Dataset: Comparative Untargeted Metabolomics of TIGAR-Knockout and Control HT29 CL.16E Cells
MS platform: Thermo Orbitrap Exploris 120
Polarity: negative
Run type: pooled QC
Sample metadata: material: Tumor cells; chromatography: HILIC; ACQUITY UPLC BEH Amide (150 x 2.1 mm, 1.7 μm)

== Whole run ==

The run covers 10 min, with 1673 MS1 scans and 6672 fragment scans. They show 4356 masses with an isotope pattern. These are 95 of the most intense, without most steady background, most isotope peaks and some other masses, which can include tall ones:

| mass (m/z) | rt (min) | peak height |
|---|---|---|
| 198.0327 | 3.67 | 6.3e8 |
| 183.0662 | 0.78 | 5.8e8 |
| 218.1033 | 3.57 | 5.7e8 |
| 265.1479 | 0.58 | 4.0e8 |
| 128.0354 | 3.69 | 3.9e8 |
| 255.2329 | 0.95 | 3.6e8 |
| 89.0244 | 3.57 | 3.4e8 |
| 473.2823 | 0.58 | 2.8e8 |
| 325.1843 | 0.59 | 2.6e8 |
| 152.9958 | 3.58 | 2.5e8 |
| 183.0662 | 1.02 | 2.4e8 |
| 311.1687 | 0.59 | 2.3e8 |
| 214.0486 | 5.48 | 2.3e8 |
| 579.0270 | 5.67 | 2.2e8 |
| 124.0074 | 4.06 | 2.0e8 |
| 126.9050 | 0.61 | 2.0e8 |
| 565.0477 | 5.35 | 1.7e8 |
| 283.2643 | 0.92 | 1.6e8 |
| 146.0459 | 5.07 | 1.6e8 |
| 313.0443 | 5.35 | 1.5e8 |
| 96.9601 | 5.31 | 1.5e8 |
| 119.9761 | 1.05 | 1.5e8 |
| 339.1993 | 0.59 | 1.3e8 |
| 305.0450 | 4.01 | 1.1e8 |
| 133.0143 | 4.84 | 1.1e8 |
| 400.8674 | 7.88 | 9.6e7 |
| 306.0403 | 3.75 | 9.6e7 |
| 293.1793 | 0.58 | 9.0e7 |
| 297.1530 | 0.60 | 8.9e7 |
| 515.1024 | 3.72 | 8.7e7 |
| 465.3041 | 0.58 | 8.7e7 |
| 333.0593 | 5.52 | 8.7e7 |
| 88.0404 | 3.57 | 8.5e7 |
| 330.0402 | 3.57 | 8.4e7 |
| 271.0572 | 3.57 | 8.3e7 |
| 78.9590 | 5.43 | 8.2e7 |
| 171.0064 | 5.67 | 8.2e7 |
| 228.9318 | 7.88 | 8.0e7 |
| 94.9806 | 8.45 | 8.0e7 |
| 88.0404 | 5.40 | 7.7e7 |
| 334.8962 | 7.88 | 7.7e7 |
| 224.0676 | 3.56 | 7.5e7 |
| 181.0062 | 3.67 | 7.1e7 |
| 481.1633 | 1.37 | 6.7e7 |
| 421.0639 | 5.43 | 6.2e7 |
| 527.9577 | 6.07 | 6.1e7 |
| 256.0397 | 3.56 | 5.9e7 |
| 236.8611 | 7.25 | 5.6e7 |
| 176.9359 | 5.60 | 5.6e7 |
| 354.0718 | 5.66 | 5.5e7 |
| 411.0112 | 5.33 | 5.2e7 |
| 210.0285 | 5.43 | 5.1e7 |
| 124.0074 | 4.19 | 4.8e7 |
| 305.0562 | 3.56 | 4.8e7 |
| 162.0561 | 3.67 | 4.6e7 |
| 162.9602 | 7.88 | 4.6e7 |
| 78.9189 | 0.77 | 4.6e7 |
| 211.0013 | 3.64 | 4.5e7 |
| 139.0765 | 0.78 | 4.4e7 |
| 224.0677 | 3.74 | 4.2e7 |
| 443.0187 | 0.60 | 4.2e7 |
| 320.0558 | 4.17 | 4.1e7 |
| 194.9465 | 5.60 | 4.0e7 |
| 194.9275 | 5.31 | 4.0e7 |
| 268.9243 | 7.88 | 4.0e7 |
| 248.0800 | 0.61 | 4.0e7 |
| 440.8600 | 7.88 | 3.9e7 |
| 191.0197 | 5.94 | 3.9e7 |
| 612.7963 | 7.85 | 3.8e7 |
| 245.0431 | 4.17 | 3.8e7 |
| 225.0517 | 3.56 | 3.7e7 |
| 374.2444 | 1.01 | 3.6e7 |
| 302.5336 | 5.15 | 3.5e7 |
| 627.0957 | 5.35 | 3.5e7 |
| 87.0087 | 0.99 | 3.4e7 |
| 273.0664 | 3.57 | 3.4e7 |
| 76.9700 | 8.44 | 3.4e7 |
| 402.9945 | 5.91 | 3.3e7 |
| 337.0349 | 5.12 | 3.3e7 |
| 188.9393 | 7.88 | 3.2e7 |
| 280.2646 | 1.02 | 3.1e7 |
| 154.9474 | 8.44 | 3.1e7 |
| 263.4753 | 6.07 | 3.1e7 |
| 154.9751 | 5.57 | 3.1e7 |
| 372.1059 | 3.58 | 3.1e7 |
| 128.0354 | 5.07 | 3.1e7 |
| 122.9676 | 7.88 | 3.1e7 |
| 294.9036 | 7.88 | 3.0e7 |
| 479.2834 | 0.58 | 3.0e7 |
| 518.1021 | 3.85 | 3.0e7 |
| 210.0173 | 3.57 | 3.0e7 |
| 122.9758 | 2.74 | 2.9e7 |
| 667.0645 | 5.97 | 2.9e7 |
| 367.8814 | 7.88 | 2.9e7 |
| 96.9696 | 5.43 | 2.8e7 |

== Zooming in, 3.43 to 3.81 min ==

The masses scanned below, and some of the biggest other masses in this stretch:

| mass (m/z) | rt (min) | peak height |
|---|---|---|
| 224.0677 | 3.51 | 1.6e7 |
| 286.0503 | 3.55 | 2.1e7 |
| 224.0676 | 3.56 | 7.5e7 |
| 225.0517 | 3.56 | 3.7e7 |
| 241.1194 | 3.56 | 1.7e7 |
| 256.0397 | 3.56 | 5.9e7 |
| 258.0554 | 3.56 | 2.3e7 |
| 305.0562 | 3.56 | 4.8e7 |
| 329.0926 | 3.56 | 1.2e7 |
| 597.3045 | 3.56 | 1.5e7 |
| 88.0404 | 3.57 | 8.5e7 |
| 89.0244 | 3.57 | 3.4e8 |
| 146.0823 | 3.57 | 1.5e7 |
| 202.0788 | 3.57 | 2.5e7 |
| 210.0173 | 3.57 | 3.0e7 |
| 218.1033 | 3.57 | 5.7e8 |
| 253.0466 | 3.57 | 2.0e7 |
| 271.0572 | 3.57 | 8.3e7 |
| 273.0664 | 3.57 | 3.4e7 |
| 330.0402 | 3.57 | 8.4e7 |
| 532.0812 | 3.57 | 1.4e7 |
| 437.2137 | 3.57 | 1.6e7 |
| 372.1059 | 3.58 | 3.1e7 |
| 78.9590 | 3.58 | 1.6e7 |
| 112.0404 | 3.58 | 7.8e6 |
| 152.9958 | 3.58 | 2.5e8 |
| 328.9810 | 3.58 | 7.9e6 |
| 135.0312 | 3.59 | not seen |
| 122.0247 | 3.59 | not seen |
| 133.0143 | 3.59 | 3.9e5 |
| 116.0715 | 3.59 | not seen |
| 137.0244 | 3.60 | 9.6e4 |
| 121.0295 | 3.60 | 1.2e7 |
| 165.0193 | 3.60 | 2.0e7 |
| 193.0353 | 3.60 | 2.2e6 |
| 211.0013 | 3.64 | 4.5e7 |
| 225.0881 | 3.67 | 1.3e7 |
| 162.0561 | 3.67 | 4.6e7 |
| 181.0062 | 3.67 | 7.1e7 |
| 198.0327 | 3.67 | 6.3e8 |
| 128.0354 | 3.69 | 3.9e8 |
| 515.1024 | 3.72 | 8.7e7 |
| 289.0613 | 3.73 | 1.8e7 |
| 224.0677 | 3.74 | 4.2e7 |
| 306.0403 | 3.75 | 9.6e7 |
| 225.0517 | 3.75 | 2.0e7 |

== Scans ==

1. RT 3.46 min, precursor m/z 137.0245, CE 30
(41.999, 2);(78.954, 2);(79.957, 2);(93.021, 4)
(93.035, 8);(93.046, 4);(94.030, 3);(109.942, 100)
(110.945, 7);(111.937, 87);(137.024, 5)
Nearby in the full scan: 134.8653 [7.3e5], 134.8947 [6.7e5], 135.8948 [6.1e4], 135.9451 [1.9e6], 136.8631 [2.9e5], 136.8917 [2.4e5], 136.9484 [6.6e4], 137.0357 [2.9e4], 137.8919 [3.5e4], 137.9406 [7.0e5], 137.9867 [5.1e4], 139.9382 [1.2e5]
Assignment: C7H5O3-; most likely C7H6O3 as [M-H]-. No structure assigned.

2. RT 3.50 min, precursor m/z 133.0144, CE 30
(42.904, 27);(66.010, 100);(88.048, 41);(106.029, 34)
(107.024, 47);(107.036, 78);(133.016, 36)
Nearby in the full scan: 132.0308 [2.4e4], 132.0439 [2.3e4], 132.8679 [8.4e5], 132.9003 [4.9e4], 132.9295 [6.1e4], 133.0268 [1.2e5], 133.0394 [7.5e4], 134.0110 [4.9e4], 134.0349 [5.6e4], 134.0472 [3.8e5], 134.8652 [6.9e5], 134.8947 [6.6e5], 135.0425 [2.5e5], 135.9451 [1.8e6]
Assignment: Best ion formula, uncertain: C5HN4O-.

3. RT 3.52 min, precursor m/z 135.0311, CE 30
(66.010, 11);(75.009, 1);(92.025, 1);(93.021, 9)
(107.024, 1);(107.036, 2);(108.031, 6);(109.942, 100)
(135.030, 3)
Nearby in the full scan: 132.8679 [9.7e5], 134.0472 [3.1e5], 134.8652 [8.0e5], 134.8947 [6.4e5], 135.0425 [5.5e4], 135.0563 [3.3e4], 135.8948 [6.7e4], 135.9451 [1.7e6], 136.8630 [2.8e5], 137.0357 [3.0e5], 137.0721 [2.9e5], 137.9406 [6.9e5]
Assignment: Best ion formula, uncertain: C5H3N4O-.

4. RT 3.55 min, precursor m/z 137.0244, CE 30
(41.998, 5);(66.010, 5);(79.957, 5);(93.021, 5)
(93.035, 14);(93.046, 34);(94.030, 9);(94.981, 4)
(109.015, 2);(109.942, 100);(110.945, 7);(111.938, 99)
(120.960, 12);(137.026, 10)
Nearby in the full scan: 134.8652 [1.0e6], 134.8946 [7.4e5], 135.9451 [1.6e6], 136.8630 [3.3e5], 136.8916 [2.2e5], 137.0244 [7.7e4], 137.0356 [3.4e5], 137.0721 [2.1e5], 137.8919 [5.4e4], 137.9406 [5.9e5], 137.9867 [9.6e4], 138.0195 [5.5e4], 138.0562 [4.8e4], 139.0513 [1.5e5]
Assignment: C7H5O3-; most likely C7H6O3 as [M-H]-. No structure assigned. The spectrum may be mixed.

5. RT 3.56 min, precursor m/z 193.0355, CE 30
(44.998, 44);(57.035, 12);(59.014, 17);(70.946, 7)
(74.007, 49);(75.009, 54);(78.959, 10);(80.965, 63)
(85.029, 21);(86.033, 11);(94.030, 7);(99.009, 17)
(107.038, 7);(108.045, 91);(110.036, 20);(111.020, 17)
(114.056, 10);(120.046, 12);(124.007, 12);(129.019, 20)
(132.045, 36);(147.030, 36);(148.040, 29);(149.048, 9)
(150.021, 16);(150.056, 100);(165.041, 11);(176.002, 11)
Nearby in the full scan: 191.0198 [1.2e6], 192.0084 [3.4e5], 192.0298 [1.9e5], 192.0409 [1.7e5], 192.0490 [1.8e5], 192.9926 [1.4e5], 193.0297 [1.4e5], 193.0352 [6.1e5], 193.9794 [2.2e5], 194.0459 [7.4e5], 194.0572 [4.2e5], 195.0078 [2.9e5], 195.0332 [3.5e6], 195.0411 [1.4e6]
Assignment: Best ion formula, uncertain: C6H9O7-. Some main peaks are unassigned, so the spectrum may be mixed.

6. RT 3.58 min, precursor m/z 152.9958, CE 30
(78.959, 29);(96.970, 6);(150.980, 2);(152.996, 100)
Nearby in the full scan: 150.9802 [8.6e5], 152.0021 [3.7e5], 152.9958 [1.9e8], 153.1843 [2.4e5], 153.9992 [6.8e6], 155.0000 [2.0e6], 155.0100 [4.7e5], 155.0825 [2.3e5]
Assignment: Reads as inorganic or metal-containing ion. Estimated probability 0.80.

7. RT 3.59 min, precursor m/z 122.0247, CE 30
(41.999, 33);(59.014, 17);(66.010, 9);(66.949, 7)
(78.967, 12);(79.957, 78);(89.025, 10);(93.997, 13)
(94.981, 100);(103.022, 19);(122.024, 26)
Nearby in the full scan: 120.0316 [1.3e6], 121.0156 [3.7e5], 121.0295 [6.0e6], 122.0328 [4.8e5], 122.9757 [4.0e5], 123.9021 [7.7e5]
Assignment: C6H4NO2-; most likely C6H5NO2 as [M-H]-. No structure assigned.

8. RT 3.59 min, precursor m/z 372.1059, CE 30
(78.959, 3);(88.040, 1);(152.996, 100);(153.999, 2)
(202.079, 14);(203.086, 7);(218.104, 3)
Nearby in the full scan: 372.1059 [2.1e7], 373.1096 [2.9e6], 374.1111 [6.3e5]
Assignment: Formula candidates: C12H23NO10P- 0.71. Top candidate: [M-H]- of C12H24NO10P. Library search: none.

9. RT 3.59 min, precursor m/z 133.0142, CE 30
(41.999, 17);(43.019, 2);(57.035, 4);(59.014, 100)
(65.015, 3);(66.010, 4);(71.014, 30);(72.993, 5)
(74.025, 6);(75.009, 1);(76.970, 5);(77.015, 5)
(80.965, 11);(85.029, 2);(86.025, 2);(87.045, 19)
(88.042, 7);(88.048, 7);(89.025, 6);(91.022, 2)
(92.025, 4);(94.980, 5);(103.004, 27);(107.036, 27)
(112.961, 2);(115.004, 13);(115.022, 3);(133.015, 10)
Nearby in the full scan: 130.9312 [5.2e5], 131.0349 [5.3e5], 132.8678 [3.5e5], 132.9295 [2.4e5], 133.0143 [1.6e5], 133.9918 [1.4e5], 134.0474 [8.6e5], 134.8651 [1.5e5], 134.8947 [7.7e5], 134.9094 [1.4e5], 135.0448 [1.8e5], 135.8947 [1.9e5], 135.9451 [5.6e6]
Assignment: Ion formula C4H5O5-; adduct and structure open. This scan alone may not settle the call. Estimated probability 0.98. The spectrum may be mixed.
Annotated peaks:
59.014 = C2H3O2- (loss of C2H2O3)
71.014 = C3H3O2- (loss of CH2O3)
72.993 = C2HO3- (loss of C2H4O2)
89.025 = C3H5O3- (loss of CO2)
103.004 = C3H3O4- (loss of CH2O)
115.004 = C4H3O4- (loss of H2O)
133.015 = precursor

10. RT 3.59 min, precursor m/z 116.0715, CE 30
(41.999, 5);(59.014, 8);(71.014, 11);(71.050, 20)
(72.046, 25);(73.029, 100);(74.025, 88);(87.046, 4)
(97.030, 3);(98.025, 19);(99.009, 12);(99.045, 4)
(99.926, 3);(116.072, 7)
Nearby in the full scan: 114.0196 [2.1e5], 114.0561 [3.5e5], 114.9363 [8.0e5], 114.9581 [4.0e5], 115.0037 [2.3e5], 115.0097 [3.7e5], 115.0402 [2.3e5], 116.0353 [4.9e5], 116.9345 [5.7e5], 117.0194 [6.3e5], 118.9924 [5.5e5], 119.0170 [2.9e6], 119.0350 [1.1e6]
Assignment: C5H10NO2-; most likely C5H11NO2 as [M-H]-. No structure assigned. Estimated probability 0.96. Likely class: Carboxylic acids and derivatives.
Ranked candidates for C5H11NO2 [M-H]-:
VALINE, CC(C)C(N)C(=O)O (13%)
other (87%)
Annotated peaks:
41.999 = CNO- (loss of C4H10O)
59.014 = C2H3O2- (loss of C3H7N)
71.014 = C3H3O2- (loss of C2H7N)
71.050 = C4H7O- (loss of CH3NO)
72.046 = C3H6NO- (loss of C2H4O)
73.029 = C3H5O2- (loss of C2H5N)
74.025 = C2H4NO2- (loss of C3H6)
116.072 = precursor

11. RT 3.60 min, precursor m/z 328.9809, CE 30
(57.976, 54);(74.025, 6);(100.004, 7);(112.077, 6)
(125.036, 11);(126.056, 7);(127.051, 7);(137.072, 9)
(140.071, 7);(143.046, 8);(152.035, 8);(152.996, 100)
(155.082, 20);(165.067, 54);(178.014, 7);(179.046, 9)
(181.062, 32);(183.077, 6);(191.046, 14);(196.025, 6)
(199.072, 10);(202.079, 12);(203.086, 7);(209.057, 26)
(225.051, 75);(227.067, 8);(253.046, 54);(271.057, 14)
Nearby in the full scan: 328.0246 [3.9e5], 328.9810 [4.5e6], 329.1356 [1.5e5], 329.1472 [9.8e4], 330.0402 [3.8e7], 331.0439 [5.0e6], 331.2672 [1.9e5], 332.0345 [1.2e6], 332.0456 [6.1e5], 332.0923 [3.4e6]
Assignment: By mass alone: 127.051 C5H7N2O2-, 126.056 C6H8NO2-, 125.036 C5H5N2O2-, 112.077 C6H10NO-, 100.004 C3H2NO3-, 74.025 C2H4NO2-. No confident formula. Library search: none.

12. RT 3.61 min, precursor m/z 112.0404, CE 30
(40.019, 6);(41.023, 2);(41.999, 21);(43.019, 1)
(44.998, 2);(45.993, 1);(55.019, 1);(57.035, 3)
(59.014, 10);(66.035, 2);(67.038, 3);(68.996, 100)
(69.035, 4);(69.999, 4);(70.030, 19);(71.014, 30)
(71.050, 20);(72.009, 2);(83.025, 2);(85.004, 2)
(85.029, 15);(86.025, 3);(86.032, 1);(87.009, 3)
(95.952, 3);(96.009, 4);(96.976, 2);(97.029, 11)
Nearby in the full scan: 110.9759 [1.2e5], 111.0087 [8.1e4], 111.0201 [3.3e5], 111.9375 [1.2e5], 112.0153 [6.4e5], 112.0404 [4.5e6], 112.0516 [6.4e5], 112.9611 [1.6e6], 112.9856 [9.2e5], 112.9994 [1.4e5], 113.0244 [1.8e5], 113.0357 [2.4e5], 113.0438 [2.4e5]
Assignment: C5H6NO2-; most likely C5H7NO2 as [M-H]-. No structure assigned. Some main peaks are unassigned, so the spectrum may be mixed.

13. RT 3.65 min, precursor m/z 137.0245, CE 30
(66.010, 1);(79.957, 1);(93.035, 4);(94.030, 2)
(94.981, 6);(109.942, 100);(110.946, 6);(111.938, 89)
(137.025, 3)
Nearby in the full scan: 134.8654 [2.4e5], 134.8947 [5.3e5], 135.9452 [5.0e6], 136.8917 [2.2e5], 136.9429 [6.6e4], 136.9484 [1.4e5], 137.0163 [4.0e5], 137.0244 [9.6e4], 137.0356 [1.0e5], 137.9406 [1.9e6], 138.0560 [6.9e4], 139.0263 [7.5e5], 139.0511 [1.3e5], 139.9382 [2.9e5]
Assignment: C7H5O3-; most likely C7H6O3 as [M-H]-. No structure assigned. Some main peaks are unassigned, so the spectrum may be mixed. The spectrum may be mixed.

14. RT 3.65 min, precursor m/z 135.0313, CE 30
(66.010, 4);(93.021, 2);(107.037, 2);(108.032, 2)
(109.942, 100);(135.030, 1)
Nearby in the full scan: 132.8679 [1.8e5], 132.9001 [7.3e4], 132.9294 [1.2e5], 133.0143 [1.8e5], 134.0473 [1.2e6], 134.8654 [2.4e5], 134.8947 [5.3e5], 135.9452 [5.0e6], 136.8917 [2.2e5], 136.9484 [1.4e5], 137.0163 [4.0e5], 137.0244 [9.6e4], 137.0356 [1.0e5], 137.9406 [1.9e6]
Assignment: Best ion formula, uncertain: C5H3N4O-.

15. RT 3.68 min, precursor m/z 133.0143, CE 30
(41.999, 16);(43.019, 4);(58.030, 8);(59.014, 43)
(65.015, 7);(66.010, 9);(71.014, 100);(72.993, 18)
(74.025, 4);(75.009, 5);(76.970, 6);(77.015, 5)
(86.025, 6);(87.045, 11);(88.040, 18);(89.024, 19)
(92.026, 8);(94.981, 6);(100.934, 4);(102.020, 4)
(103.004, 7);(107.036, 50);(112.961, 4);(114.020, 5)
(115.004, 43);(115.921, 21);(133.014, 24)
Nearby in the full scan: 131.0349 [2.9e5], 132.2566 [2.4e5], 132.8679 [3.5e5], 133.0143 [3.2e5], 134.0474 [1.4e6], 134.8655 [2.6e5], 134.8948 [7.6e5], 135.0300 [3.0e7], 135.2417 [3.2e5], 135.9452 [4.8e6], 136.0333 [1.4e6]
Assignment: Ion formula C4H5O5-; adduct and structure open. Estimated probability 1.00.
Annotated peaks:
59.014 = C2H3O2- (loss of C2H2O3)
71.014 = C3H3O2- (loss of CH2O3)
72.993 = C2HO3- (loss of C2H4O2)
75.009 = C2H3O3- (loss of C2H2O2)
89.024 = C3H5O3- (loss of CO2)
103.004 = C3H3O4- (loss of CH2O)
115.004 = C4H3O4- (loss of H2O)
133.014 = precursor

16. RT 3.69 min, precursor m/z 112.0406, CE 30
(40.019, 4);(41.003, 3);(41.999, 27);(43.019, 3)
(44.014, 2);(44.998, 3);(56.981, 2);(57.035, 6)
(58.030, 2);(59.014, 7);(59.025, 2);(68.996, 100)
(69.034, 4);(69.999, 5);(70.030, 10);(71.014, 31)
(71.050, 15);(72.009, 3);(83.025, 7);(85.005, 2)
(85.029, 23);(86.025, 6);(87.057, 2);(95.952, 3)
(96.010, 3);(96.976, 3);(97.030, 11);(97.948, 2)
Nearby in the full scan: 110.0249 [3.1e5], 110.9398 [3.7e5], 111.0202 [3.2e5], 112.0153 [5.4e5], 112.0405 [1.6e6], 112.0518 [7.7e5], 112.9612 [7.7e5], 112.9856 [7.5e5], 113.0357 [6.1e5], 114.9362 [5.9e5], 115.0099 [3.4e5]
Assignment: C5H6NO2-; most likely C5H7NO2 as [M-H]-. No structure assigned. Some main peaks are unassigned, so the spectrum may be mixed.

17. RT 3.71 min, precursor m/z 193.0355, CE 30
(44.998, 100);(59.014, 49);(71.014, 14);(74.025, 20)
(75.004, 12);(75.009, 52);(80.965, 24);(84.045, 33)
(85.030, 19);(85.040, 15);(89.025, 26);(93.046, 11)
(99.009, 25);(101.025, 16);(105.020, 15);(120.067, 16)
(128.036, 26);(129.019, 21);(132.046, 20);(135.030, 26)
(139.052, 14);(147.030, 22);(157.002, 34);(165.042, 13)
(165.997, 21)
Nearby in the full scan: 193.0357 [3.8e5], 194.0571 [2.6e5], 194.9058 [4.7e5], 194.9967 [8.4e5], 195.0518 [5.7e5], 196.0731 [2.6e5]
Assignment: Ion formula C6H9O7-; adduct and structure open. Estimated probability 1.00.
Annotated peaks:
44.998 = CHO2- (loss of C5H8O5)
59.014 = C2H3O2- (loss of C4H6O5)
71.014 = C3H3O2- (loss of C3H6O5)
75.009 = C2H3O3- (loss of C4H6O4)
85.030 = C4H5O2- (loss of C2H4O5)
89.025 = C3H5O3- (loss of C3H4O4)
99.009 = C4H3O3- (loss of C2H6O4)
101.025 = C4H5O3- (loss of C2H4O4)
105.020 = C3H5O4- (loss of C3H4O3)
129.019 = C5H5O4- (loss of CH2O2 + H2O)
135.030 = C4H7O5- (loss of C2H2O2)
147.030 = C5H7O5- (loss of CH2O2)

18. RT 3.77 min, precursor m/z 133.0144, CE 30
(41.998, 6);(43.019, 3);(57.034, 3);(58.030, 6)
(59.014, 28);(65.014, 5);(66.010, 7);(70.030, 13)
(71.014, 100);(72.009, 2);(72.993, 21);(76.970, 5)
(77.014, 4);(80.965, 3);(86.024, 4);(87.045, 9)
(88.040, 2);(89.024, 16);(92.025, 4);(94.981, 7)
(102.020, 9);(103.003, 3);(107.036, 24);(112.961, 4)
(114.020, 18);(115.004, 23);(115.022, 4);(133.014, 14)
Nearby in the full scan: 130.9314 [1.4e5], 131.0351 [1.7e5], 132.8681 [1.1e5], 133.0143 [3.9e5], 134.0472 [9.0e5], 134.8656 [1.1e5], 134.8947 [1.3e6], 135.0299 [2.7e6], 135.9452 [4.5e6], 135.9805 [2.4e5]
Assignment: Ion formula C4H5O5-; adduct and structure open. Estimated probability 1.00.
Annotated peaks:
59.014 = C2H3O2- (loss of C2H2O3)
71.014 = C3H3O2- (loss of CH2O3)
72.993 = C2HO3- (loss of C2H4O2)
89.024 = C3H5O3- (loss of CO2)
115.004 = C4H3O4- (loss of H2O)
133.014 = precursor

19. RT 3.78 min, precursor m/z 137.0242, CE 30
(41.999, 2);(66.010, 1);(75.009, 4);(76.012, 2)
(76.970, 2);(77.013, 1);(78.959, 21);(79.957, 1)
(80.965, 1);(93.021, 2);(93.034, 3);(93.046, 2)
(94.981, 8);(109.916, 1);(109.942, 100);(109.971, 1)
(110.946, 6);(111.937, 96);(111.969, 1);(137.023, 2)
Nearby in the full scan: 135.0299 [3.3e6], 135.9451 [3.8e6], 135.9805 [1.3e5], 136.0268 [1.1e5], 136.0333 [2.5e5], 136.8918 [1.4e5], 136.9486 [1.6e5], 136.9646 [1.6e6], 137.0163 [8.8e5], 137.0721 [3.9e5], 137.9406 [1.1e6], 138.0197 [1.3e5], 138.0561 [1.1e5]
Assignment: C7H5O3-; most likely C7H6O3 as [M-H]-. No structure assigned.

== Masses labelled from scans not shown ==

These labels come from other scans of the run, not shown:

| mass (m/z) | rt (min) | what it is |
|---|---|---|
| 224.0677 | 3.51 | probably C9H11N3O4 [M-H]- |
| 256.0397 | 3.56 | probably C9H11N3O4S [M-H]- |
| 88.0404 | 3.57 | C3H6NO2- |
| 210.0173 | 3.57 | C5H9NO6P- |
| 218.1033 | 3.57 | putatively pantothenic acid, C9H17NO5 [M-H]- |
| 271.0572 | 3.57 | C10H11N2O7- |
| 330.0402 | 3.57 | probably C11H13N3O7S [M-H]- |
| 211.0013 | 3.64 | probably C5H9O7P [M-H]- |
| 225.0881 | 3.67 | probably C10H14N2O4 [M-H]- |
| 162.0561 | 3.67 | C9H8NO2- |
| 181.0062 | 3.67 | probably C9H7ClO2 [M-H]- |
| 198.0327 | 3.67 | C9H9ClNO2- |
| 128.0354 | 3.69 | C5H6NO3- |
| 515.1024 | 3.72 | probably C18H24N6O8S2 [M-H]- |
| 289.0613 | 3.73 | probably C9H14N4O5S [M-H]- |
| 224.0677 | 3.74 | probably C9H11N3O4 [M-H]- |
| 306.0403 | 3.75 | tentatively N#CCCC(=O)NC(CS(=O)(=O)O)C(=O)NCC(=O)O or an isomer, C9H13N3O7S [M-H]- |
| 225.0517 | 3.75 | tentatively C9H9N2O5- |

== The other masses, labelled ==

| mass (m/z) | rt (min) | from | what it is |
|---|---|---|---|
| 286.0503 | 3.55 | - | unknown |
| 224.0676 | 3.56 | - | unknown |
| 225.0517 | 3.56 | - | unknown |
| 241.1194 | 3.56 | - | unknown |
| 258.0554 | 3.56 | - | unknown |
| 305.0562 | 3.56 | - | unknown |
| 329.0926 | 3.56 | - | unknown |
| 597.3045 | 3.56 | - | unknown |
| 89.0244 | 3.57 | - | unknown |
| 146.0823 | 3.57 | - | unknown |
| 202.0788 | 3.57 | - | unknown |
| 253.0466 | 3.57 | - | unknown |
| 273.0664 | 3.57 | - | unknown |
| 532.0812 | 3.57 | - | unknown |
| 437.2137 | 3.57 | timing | probably [2M-H]- of the molecule that gives 218.1033 (putatively pantothenic acid) |
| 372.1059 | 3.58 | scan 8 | unknown |
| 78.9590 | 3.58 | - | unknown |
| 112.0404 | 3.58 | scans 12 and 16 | probably C5H7NO2 [M-H]- (the spectrum may be mixed) |
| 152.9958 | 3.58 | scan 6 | probably an inorganic or metal-containing ion |
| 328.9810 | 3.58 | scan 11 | unknown |
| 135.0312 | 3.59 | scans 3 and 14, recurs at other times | tentatively C5H3N4O- (not in the survey scan, so doubtful) (perhaps background, or a peak's tail) |
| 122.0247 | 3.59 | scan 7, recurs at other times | probably C6H5NO2 [M-H]- (not in the survey scan, so doubtful) (perhaps background, or a peak's tail) |
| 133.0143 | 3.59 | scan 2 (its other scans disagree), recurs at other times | tentatively C5HN4O- (perhaps background, or a peak's tail) |
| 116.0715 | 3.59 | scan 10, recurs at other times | probably C5H11NO2 [M-H]- (not in the survey scan, so doubtful) (perhaps background, or a peak's tail) |
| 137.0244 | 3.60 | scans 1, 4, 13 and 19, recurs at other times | probably C7H6O3 [M-H]- (perhaps background, or a peak's tail) |
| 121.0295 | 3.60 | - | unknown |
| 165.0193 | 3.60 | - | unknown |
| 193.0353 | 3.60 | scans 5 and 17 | tentatively C6H9O7- (the spectrum may be mixed) |

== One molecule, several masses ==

- At 3.57 min, 2 masses probably come from one molecule, putatively pantothenic acid (C9H17NO5): 218.1033 [M-H]- and 437.2137 [2M-H]-.